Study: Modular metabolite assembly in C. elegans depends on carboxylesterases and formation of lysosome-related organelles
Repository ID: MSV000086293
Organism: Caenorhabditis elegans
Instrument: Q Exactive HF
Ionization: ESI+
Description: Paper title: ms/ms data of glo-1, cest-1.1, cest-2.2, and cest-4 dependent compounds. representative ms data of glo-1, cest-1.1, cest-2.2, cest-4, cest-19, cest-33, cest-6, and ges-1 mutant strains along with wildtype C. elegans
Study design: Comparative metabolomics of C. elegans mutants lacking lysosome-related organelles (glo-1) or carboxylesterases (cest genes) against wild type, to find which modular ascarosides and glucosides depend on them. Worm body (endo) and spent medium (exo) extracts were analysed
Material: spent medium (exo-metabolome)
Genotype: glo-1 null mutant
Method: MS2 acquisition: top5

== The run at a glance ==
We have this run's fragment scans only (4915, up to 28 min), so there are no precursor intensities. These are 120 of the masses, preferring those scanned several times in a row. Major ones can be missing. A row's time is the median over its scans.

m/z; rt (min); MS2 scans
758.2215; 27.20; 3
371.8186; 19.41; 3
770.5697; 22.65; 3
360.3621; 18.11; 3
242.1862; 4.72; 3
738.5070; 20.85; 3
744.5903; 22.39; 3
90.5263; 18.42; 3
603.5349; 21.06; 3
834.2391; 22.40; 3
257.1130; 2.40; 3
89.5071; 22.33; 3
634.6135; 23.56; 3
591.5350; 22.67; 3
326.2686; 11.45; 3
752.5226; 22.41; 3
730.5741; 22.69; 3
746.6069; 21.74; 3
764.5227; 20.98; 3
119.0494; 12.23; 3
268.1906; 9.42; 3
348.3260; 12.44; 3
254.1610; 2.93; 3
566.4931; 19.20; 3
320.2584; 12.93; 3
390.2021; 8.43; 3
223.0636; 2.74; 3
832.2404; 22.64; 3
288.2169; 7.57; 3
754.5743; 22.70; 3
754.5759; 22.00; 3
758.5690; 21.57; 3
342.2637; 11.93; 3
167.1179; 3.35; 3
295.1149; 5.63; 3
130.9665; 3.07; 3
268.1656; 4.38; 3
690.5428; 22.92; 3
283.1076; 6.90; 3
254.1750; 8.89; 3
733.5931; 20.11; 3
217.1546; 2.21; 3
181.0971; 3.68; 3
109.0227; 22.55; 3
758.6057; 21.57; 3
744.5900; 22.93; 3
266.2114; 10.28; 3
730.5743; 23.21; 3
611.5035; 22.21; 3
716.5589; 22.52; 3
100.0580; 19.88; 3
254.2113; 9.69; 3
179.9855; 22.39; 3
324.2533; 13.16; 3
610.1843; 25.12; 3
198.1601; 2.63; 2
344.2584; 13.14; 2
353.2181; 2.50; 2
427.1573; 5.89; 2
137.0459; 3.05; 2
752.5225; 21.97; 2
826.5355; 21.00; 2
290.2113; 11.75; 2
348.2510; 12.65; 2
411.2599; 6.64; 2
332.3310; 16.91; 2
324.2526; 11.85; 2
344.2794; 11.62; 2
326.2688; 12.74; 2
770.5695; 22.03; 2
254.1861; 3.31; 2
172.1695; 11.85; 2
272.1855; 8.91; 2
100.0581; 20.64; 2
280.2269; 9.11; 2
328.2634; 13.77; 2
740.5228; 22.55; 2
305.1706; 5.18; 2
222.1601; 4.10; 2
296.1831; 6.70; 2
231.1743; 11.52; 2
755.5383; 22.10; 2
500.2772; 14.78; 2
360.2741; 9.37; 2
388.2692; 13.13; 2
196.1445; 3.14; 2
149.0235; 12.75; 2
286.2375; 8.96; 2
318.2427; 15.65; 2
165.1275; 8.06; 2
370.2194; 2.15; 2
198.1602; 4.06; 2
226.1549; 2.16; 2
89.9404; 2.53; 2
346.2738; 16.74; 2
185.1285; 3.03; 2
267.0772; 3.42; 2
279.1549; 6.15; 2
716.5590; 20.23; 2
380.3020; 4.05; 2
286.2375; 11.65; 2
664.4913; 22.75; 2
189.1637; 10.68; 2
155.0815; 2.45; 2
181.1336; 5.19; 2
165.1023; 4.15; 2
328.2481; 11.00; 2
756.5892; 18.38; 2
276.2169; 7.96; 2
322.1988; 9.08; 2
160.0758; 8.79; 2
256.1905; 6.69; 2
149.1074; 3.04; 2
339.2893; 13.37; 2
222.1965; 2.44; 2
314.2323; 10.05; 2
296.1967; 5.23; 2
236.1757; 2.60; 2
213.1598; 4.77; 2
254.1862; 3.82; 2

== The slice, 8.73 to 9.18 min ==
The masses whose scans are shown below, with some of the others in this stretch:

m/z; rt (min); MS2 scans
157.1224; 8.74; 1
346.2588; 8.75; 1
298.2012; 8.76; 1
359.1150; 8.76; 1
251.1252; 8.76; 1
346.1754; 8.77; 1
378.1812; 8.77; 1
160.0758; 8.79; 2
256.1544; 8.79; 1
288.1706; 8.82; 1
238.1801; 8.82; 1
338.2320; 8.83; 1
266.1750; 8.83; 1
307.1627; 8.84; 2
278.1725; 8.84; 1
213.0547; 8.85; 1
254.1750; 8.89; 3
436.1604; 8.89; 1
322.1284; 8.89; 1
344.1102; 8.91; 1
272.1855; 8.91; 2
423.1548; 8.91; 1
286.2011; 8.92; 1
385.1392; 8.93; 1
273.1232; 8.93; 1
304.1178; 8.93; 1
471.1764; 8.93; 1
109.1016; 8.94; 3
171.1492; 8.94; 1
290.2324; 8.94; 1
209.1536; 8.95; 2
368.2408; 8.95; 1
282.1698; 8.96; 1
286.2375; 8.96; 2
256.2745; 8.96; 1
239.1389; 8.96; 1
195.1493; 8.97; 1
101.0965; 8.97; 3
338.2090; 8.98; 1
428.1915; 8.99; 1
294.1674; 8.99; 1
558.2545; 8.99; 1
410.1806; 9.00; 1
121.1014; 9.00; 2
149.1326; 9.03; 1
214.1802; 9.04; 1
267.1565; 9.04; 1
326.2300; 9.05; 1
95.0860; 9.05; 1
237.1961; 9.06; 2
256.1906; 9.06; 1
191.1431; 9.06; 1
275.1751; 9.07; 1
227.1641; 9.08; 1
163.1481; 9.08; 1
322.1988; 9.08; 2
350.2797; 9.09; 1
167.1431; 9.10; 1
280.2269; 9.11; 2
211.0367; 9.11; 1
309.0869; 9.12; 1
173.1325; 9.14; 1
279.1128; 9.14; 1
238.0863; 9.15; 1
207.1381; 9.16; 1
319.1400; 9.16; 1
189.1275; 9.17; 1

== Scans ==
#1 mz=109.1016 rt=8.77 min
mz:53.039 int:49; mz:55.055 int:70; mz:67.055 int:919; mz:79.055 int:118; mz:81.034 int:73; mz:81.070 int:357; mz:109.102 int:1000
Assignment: Ion formula C8H13+; adduct and structure open. Estimated probability 1.00.
Peak assignments:
53.039 C4H5+ (loss of C4H8)
55.055 C4H7+ (loss of C4H6)
67.055 C5H7+ (loss of C3H6)
79.055 C6H7+ (loss of C2H6)
81.070 C6H9+ (loss of C2H4)
109.102 C8H13+ (precursor)

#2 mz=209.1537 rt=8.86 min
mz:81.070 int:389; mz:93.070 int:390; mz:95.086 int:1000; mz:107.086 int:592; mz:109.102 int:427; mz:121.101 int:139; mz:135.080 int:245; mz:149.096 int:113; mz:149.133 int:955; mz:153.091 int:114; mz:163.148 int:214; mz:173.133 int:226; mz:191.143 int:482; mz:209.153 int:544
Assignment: Ion formula C13H21O2+; adduct and structure open. Estimated probability 1.00.
Peak assignments:
81.070 C6H9+
93.070 C7H9+
95.086 C7H11+
107.086 C8H11+
109.102 C8H13+
121.101 C9H13+ (loss of C4H8O2)
135.080 C9H11O+ (loss of C4H10O)
149.096 C10H13O+ (loss of C3H8O)
149.133 C11H17+ (loss of C2H4O2)
153.091 C9H13O2+ (loss of C4H8)
163.148 C12H19+ (loss of CH2O2)
173.133 C13H17+ (loss of 2 H2O)
191.143 C13H19O+ (loss of H2O)
209.153 C13H21O2+ (precursor)

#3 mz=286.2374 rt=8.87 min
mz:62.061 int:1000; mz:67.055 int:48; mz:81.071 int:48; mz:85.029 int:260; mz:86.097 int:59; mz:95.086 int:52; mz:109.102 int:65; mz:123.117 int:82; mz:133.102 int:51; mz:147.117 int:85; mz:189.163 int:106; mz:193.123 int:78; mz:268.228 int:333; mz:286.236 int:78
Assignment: Likely formula C16H31NO3 ([M+H]+, ion C16H32NO3+). Estimated probability 0.93. Class: Organonitrogen compounds.
Peak assignments:
62.061 C2H8NO+
67.055 C5H7+
81.071 C6H9+
85.029 C4H5O2+
86.097 C5H12N+
95.086 C7H11+
109.102 C8H13+
123.117 C9H15+
133.102 C10H13+
147.117 C11H15+
268.228 C16H30NO2+ (loss of H2O)
286.236 C16H32NO3+ (precursor)

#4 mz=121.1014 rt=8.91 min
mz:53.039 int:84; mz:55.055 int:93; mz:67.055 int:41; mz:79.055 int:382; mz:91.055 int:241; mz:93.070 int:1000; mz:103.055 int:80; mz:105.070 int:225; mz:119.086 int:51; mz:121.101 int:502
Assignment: Ion formula C9H13+; adduct and structure open. Estimated probability 1.00.
Peak assignments:
53.039 C4H5+ (loss of C5H8)
55.055 C4H7+ (loss of C5H6)
67.055 C5H7+ (loss of C4H6)
79.055 C6H7+ (loss of C3H6)
91.055 C7H7+ (loss of C2H6)
93.070 C7H9+ (loss of C2H4)
105.070 C8H9+ (loss of CH4)
121.101 C9H13+ (precursor)

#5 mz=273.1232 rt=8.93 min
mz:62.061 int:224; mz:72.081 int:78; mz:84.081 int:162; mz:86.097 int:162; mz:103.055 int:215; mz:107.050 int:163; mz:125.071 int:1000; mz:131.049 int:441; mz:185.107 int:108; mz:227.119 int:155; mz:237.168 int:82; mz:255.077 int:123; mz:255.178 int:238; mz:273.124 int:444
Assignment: Likely formula C15H16N2O3 ([M+H]+, ion C15H17N2O3+). Estimated probability 0.84.
Peak assignments:
62.061 C2H8NO+
72.081 C4H10N+
84.081 C5H10N+
86.097 C5H12N+
103.055 C8H7+
107.050 C7H7O+
125.071 C6H9N2O+
131.049 C9H7O+
185.107 C12H13N2+ (loss of C3H4O3)
227.119 C14H15N2O+ (loss of CH2O2)
273.124 C15H17N2O3+ (precursor)

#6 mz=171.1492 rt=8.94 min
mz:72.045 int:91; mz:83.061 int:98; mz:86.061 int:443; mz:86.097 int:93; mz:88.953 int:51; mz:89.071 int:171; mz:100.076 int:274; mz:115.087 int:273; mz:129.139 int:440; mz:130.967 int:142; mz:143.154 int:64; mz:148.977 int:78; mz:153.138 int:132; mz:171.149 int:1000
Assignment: Likely formula C9H18N2O ([M+H]+, ion C9H19N2O+). Estimated probability 0.92.
Peak assignments:
72.045 C3H6NO+ (loss of C6H13N)
83.061 C4H7N2+ (loss of C5H12O)
86.061 C4H8NO+ (loss of C5H11N)
86.097 C5H12N+ (loss of C4H7NO)
89.071 C3H9N2O+ (loss of C6H10)
100.076 C5H10NO+ (loss of C4H9N)
115.087 C5H11N2O+ (loss of C4H8)
129.139 C7H17N2+ (loss of C2H2O)
143.154 C8H19N2+ (loss of CO)
153.138 C9H17N2+ (loss of H2O)
171.149 C9H19N2O+ (precursor)

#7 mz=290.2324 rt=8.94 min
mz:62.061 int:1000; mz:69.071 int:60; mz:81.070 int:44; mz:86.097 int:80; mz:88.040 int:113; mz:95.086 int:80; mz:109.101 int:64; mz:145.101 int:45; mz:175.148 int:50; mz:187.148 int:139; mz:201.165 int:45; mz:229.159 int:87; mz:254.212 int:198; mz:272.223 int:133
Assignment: Likely formula C15H31NO4 ([M+H]+, ion C15H32NO4+). Estimated probability 0.93.
Peak assignments:
62.061 C2H8NO+
69.071 C5H9+
81.070 C6H9+
86.097 C5H12N+
88.040 C3H6NO2+
95.086 C7H11+
109.101 C8H13+
145.101 C11H13+
175.148 C13H19+
187.148 C14H19+
201.165 C15H21+
254.212 C15H28NO2+ (loss of 2 H2O)
272.223 C15H30NO3+ (loss of H2O)

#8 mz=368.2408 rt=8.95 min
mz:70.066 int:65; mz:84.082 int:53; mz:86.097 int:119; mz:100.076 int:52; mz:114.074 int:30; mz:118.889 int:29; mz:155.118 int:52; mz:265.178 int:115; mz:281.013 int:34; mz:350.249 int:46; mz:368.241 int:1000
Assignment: Likely formula C18H35NO5 ([M+Na]+, ion C18H35NNaO5+). This ion alone may not settle the call. Estimated probability 0.89.
Peak assignments:
70.066 C4H8N+
84.082 C5H10N+
86.097 C5H12N+
100.076 C5H10NO+
265.178 C14H26NaO3+
368.241 C18H35NNaO5+ (precursor)

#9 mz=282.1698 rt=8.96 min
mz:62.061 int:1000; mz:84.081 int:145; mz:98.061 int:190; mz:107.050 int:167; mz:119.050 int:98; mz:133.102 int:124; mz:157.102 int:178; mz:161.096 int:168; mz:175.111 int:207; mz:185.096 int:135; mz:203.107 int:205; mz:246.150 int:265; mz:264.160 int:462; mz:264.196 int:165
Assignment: Ion formula C15H24NO4+; adduct and structure open. Estimated probability 1.00.
Peak assignments:
62.061 C2H8NO+
84.081 C5H10N+
98.061 C5H8NO+
107.050 C7H7O+
119.050 C8H7O+
133.102 C10H13+
157.102 C12H13+
161.096 C11H13O+
185.096 C13H13O+
203.107 C13H15O2+
246.150 C15H20NO2+ (loss of 2 H2O)
264.160 C15H22NO3+ (loss of H2O)

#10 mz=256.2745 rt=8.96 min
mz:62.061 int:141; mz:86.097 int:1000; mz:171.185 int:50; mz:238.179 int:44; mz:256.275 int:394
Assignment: Formula C15H33N3 ([M+H]+), rings plus double bonds: 1. No structure assigned.
Peak assignments:
86.097 C5H12N+
256.275 C15H34N3+ (precursor)

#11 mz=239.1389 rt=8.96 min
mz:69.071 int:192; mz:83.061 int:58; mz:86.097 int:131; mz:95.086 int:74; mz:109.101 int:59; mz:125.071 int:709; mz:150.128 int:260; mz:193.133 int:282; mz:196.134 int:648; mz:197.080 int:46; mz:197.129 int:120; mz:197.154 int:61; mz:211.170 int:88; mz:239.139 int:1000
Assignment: [M+H]+ of C12H18N2O3, probably Secobarbital, C=CCC1(C(C)CCC)C(O)=NC(=O)N=C1O. Estimated probability 0.89. Class: Diazines.
Peak assignments:
69.071 C5H9+
83.061 C4H7N2+
86.097 C5H12N+
95.086 C7H11+
109.101 C8H13+
125.071 C6H9N2O+
150.128 C10H16N+ (loss of C2H3NO3)
193.133 C11H17N2O+ (loss of CH2O2)
196.134 C11H18NO2+ (loss of HNCO)
197.129 C10H17N2O2+ (loss of C2H2O)
239.139 C12H19N2O3+ (precursor)
Candidates for C12H18N2O3 [M+H]+, with the chance of each:
Secobarbital, C=CCC1(C(C)CCC)C(O)=NC(=O)N=C1O (0.89)
none of these (0.11)

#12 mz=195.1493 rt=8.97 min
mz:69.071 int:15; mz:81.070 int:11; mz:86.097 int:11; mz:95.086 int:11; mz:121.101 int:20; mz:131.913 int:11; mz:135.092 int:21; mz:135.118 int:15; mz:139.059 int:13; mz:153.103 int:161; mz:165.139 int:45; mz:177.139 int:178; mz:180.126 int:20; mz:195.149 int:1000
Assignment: Ion formula C11H19N2O+; adduct and structure open. Estimated probability 0.99.
Peak assignments:
69.071 C5H9+
81.070 C6H9+
86.097 C5H12N+
95.086 C7H11+
121.101 C9H13+ (loss of C2H6N2O)
135.092 C8H11N2+ (loss of C3H8O)
135.118 C10H15+ (loss of CH4N2O)
153.103 C8H13N2O+ (loss of C3H6)
165.139 C10H17N2+ (loss of CH2O)
177.139 C11H17N2+ (loss of H2O)
180.126 C10H16N2O+•
195.149 C11H19N2O+ (precursor)

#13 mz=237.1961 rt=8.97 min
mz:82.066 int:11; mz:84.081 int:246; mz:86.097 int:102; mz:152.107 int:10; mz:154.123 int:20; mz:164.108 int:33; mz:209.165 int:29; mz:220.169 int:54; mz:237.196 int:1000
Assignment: Likely formula C14H24N2O ([M+H]+, ion C14H25N2O+). Estimated probability 0.86.
Peak assignments:
82.066 C5H8N+
84.081 C5H10N+
86.097 C5H12N+
152.107 C9H14NO+ (loss of C5H11N)
154.123 C9H16NO+ (loss of C5H9N)
164.108 C10H14NO+ (loss of C4H11N)
209.165 C12H21N2O+ (loss of C2H4)
237.196 C14H25N2O+ (precursor)

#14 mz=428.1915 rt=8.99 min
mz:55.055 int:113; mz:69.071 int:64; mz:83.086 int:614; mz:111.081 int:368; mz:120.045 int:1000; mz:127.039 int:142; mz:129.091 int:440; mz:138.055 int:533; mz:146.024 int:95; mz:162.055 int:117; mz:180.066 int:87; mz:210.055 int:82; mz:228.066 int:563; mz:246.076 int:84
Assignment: Tentative composition C20H30NO9+. Estimated probability 0.59.
Peak assignments:
55.055 C4H7+
69.071 C5H9+
83.086 C6H11+
111.081 C7H11O+
120.045 C7H6NO+
127.039 C6H7O3+
129.091 C7H13O2+
138.055 C7H8NO2+
162.055 C9H8NO2+
180.066 C9H10NO3+
210.055 C13H8NO2+
228.066 C13H10NO3+

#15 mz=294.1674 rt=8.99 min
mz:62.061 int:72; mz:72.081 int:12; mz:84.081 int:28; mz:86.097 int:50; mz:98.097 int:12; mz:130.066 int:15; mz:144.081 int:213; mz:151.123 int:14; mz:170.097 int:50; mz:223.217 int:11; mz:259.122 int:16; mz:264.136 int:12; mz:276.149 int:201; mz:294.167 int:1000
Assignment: Ion formula C14H25NNaO4+; adduct and structure open. This ion alone may not settle the call. Estimated probability 0.94.
Peak assignments:
62.061 C2H8NO+
72.081 C4H10N+
84.081 C5H10N+
86.097 C5H12N+
98.097 C6H12N+
130.066 C9H8N+
144.081 C10H10N+
170.097 C12H12N+
294.167 C14H25NNaO4+ (precursor)

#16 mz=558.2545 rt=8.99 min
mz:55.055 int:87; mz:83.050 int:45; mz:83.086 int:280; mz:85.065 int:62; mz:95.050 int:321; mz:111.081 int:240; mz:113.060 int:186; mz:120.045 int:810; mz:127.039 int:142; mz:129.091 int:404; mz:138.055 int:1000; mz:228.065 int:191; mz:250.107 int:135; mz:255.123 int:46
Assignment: Ion formula C26H40NO12+; adduct and structure open. Estimated probability 0.98.
Peak assignments:
55.055 C4H7+
83.050 C5H7O+
83.086 C6H11+
85.065 C5H9O+
95.050 C6H7O+
111.081 C7H11O+
113.060 C6H9O2+
120.045 C7H6NO+
127.039 C6H7O3+
129.091 C7H13O2+
138.055 C7H8NO2+
255.123 C13H19O5+

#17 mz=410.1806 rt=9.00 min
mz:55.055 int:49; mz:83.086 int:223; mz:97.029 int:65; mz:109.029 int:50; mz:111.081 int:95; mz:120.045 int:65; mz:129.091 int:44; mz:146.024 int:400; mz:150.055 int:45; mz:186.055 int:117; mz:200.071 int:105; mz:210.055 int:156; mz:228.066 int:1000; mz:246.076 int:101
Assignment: Low-mass fragments fit 111.081 C7H11O+, 97.029 C5H5O2+, 83.086 C6H11+. No formula scored well. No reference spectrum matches.

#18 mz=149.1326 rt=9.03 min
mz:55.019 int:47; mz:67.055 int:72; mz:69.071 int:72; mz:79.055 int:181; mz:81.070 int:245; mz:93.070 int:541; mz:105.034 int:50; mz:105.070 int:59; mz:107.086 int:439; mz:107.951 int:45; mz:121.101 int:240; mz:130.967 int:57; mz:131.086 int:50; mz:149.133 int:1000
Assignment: Ion formula C11H17+; adduct and structure open. Estimated probability 1.00.
Peak assignments:
67.055 C5H7+ (loss of C6H10)
69.071 C5H9+ (loss of C6H8)
79.055 C6H7+ (loss of C5H10)
81.070 C6H9+ (loss of C5H8)
93.070 C7H9+ (loss of C4H8)
105.070 C8H9+ (loss of C3H8)
107.086 C8H11+ (loss of C3H6)
121.101 C9H13+ (loss of C2H4)
149.133 C11H17+ (precursor)

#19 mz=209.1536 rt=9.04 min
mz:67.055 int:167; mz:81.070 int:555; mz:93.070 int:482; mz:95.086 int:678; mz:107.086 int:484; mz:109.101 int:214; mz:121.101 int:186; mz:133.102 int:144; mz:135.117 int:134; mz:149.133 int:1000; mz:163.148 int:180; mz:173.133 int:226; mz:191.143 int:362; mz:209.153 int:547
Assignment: Ion formula C13H21O2+; adduct and structure open. Estimated probability 1.00.
Peak assignments:
67.055 C5H7+
81.070 C6H9+
93.070 C7H9+
95.086 C7H11+
107.086 C8H11+
109.101 C8H13+
121.101 C9H13+ (loss of C4H8O2)
133.102 C10H13+ (loss of C3H8O2)
135.117 C10H15+ (loss of C3H6O2)
149.133 C11H17+ (loss of C2H4O2)
163.148 C12H19+ (loss of CH2O2)
173.133 C13H17+ (loss of 2 H2O)
191.143 C13H19O+ (loss of H2O)
209.153 C13H21O2+ (precursor)

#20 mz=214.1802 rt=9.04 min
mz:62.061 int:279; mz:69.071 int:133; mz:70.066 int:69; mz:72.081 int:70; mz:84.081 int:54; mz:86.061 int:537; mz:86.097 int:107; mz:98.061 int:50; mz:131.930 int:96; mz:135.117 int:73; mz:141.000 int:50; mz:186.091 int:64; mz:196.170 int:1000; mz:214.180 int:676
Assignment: Likely formula C12H23NO2 ([M+H]+, ion C12H24NO2+). Estimated probability 0.70.
Peak assignments:
62.061 C2H8NO+
69.071 C5H9+
70.066 C4H8N+
72.081 C4H10N+
84.081 C5H10N+
86.061 C4H8NO+
86.097 C5H12N+
98.061 C5H8NO+
135.117 C10H15+
196.170 C12H22NO+ (loss of H2O)
214.180 C12H24NO2+ (precursor)

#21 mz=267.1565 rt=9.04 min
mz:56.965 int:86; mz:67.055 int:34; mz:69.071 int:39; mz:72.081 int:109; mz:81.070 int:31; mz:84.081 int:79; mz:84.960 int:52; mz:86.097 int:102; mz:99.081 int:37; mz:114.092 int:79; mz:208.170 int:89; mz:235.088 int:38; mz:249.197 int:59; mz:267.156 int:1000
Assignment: Low-mass fragments fit 114.092 C6H12NO+, 99.081 C6H11O+, 86.097 C5H12N+, 84.081 C5H10N+, 81.070 C6H9+, 72.081 C4H10N+, 69.071 C5H9+, 67.055 C5H7+. Often a marker: 86.097 (leucine or isoleucine immonium), 84.081 (lysine or pipecolate immonium); isomers are possible. No formula scored well. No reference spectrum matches.

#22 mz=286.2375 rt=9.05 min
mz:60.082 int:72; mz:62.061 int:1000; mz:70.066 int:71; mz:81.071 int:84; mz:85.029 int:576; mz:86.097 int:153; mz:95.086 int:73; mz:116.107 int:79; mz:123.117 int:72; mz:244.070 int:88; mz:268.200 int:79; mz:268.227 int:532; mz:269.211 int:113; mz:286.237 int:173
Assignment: Likely formula C16H31NO3 ([M+H]+, ion C16H32NO3+). Estimated probability 0.91. Class: Organonitrogen compounds.
Peak assignments:
60.082 C3H10N+
62.061 C2H8NO+
70.066 C4H8N+
81.071 C6H9+
85.029 C4H5O2+
86.097 C5H12N+
95.086 C7H11+
116.107 C6H14NO+
123.117 C9H15+
269.211 C16H29O3+ (loss of NH3)
286.237 C16H32NO3+ (precursor)

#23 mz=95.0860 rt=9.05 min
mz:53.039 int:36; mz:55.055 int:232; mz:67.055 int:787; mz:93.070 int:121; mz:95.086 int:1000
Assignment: Ion formula C7H11+; adduct and structure open. Estimated probability 1.00.
Peak assignments:
53.039 C4H5+ (loss of C3H6)
55.055 C4H7+ (loss of C3H4)
67.055 C5H7+ (loss of C2H4)
95.086 C7H11+ (precursor)
Candidates for C7H12O [M+H-H2O]+, with the chance of each:
2E,4Z-Heptadien-1-ol, CCC=CC=CCO (0.13)
none of these (0.87)

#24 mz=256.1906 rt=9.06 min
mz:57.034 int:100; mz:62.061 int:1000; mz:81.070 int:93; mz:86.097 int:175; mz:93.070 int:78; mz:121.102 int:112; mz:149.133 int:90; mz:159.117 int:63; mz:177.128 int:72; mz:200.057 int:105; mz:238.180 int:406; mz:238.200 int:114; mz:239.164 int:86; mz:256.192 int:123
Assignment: Ion formula C14H26NO3+; adduct and structure open. Estimated probability 0.99.
Peak assignments:
57.034 C3H5O+
62.061 C2H8NO+
81.070 C6H9+
86.097 C5H12N+
93.070 C7H9+
121.102 C9H13+
149.133 C11H17+
159.117 C12H15+
177.128 C12H17O+
238.180 C14H24NO2+ (loss of H2O)
239.164 C14H23O3+ (loss of NH3)
256.192 C14H26NO3+ (precursor)

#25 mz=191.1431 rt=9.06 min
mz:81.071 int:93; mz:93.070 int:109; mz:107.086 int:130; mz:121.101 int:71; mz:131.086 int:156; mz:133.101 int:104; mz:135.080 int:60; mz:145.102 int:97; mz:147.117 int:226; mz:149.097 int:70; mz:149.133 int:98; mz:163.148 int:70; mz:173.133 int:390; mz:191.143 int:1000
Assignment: Level 3: related to the [M+H]+ ion of b-Caryophyllene oxide, C=C1CCC2OC2(C)CCC2C1CC2(C)C, with -C2H6 (-30.0470 Da). 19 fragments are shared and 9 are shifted. That gives C13H18O ([M+H]+). The formula is firmer than the structure.
Peak assignments:
81.071 C6H9+
93.070 C7H9+ (loss of C6H10O)
107.086 C8H11+ (loss of C5H8O)
121.101 C9H13+ (loss of C4H6O)
131.086 C10H11+ (loss of C3H8O)
133.101 C10H13+ (loss of C3H6O)
135.080 C9H11O+ (loss of C4H8)
145.102 C11H13+ (loss of C2H6O)
147.117 C11H15+ (loss of C2H4O)
149.097 C10H13O+ (loss of C3H6)
149.133 C11H17+ (loss of C2H2O)
163.148 C12H19+ (loss of CO)
173.133 C13H17+ (loss of H2O)
191.143 C13H19O+ (precursor)

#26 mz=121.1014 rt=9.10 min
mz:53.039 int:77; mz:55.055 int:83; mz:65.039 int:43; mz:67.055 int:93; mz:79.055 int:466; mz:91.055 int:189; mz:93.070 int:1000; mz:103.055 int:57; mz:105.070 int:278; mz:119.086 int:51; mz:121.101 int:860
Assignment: Ion formula C9H13+; adduct and structure open. Estimated probability 1.00.
Peak assignments:
53.039 C4H5+ (loss of C5H8)
55.055 C4H7+ (loss of C5H6)
65.039 C5H5+ (loss of C4H8)
67.055 C5H7+ (loss of C4H6)
79.055 C6H7+ (loss of C3H6)
91.055 C7H7+ (loss of C2H6)
93.070 C7H9+ (loss of C2H4)
105.070 C8H9+ (loss of CH4)
121.101 C9H13+ (precursor)

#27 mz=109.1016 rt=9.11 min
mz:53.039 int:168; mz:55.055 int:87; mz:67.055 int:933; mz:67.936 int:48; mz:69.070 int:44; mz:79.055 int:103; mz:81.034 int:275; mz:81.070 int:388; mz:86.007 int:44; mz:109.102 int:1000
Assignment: Ion formula C8H13+; adduct and structure open. Estimated probability 1.00.
Peak assignments:
53.039 C4H5+ (loss of C4H8)
55.055 C4H7+ (loss of C4H6)
67.055 C5H7+ (loss of C3H6)
69.070 C5H9+ (loss of C3H4)
79.055 C6H7+ (loss of C2H6)
81.070 C6H9+ (loss of C2H4)
109.102 C8H13+ (precursor)

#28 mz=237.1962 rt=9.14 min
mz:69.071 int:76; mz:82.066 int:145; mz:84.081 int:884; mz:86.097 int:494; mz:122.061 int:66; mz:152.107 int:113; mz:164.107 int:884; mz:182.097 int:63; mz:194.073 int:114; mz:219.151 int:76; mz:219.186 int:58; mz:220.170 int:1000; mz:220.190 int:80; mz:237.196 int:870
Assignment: Likely formula C14H24N2O ([M+H]+, ion C14H25N2O+). Estimated probability 0.87.
Peak assignments:
69.071 C5H9+
82.066 C5H8N+
84.081 C5H10N+
86.097 C5H12N+
122.061 C7H8NO+
152.107 C9H14NO+ (loss of C5H11N)
164.107 C10H14NO+ (loss of C4H11N)
219.186 C14H23N2+ (loss of H2O)
220.170 C14H22NO+ (loss of NH3)
237.196 C14H25N2O+ (precursor)

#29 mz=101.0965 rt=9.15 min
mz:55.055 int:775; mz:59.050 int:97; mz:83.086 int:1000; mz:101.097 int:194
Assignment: Likely formula C6H12O ([M+H]+, ion C6H13O+). Estimated probability 0.74.
Peak assignments:
55.055 C4H7+ (loss of C2H6O)
59.050 C3H7O+ (loss of C3H6)
83.086 C6H11+ (loss of H2O)
101.097 C6H13O+ (precursor)

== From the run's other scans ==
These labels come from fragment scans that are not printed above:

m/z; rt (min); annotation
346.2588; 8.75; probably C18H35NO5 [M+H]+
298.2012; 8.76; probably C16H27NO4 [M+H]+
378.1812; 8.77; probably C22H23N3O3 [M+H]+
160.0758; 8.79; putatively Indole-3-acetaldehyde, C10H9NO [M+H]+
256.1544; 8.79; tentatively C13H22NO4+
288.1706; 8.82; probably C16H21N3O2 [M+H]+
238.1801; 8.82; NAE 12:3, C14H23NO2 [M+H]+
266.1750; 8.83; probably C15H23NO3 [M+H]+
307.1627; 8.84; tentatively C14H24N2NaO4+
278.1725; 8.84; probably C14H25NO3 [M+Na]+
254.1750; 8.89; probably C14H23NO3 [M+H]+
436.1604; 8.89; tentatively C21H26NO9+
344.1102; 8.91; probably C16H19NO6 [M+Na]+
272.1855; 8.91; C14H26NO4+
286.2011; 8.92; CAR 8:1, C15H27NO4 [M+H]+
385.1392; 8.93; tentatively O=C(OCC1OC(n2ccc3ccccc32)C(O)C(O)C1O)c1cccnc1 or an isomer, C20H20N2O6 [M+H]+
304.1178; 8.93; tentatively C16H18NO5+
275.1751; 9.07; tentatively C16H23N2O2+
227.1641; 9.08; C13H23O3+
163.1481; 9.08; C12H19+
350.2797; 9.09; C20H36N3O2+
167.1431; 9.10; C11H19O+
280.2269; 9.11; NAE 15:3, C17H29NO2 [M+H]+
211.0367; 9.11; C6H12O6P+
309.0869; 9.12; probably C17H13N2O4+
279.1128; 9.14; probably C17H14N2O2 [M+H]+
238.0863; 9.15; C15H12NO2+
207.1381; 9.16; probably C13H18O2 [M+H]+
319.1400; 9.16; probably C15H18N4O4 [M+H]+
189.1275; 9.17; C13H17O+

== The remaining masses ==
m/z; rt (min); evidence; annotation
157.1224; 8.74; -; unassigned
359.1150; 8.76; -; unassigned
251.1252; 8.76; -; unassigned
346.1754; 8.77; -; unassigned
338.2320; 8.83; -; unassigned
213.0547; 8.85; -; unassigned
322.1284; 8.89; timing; probably [M+H]+ of the molecule that gives 344.1102 (C16H19NO6)
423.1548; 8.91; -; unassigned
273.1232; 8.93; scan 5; probably C15H16N2O3 [M+H]+
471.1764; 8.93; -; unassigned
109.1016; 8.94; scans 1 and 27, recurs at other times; C8H13+ (perhaps background, or a peak's tail)
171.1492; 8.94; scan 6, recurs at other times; probably C9H18N2O [M+H]+ (perhaps background, or a peak's tail)
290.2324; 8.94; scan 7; probably C15H31NO4 [M+H]+
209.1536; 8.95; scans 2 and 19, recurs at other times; C13H21O2+ (perhaps background, or a peak's tail)
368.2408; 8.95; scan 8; probably C18H35NO5 [M+Na]+
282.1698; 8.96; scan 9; C15H24NO4+
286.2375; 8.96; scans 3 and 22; probably C16H31NO3 [M+H]+
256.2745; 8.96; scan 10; probably C15H33N3 [M+H]+
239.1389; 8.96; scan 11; likely Secobarbital, C12H18N2O3 [M+H]+
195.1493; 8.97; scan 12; C11H19N2O+
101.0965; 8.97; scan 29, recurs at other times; probably C6H12O [M+H]+ (perhaps background, or a peak's tail)
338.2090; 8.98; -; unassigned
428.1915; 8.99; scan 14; tentatively C20H30NO9+
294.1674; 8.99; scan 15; probably C14H25NNaO4+
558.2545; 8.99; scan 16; C26H40NO12+
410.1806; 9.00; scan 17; unassigned
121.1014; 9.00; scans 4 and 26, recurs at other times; C9H13+ (perhaps background, or a peak's tail)
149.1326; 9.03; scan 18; C11H17+
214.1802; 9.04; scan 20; probably C12H23NO2 [M+H]+
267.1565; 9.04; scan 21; unassigned
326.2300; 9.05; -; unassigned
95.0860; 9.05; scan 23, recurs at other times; C7H11+ (perhaps background, or a peak's tail)
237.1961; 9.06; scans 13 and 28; probably C14H24N2O [M+H]+
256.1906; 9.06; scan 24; C14H26NO3+
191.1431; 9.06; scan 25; probably C13H18O [M+H]+
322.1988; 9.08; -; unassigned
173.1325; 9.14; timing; probably [M+H-H2O]+ of the molecule that gives 191.1431 (C13H18O)

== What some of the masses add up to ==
- At 8.91 min, 2 masses probably come from one molecule, C16H19NO6: 344.1102 [M+Na]+ and 322.1284 [M+H]+.
- At 9.06 min, 2 masses probably come from one molecule, C13H18O: 191.1431 [M+H]+ and 173.1325 [M+H-H2O]+.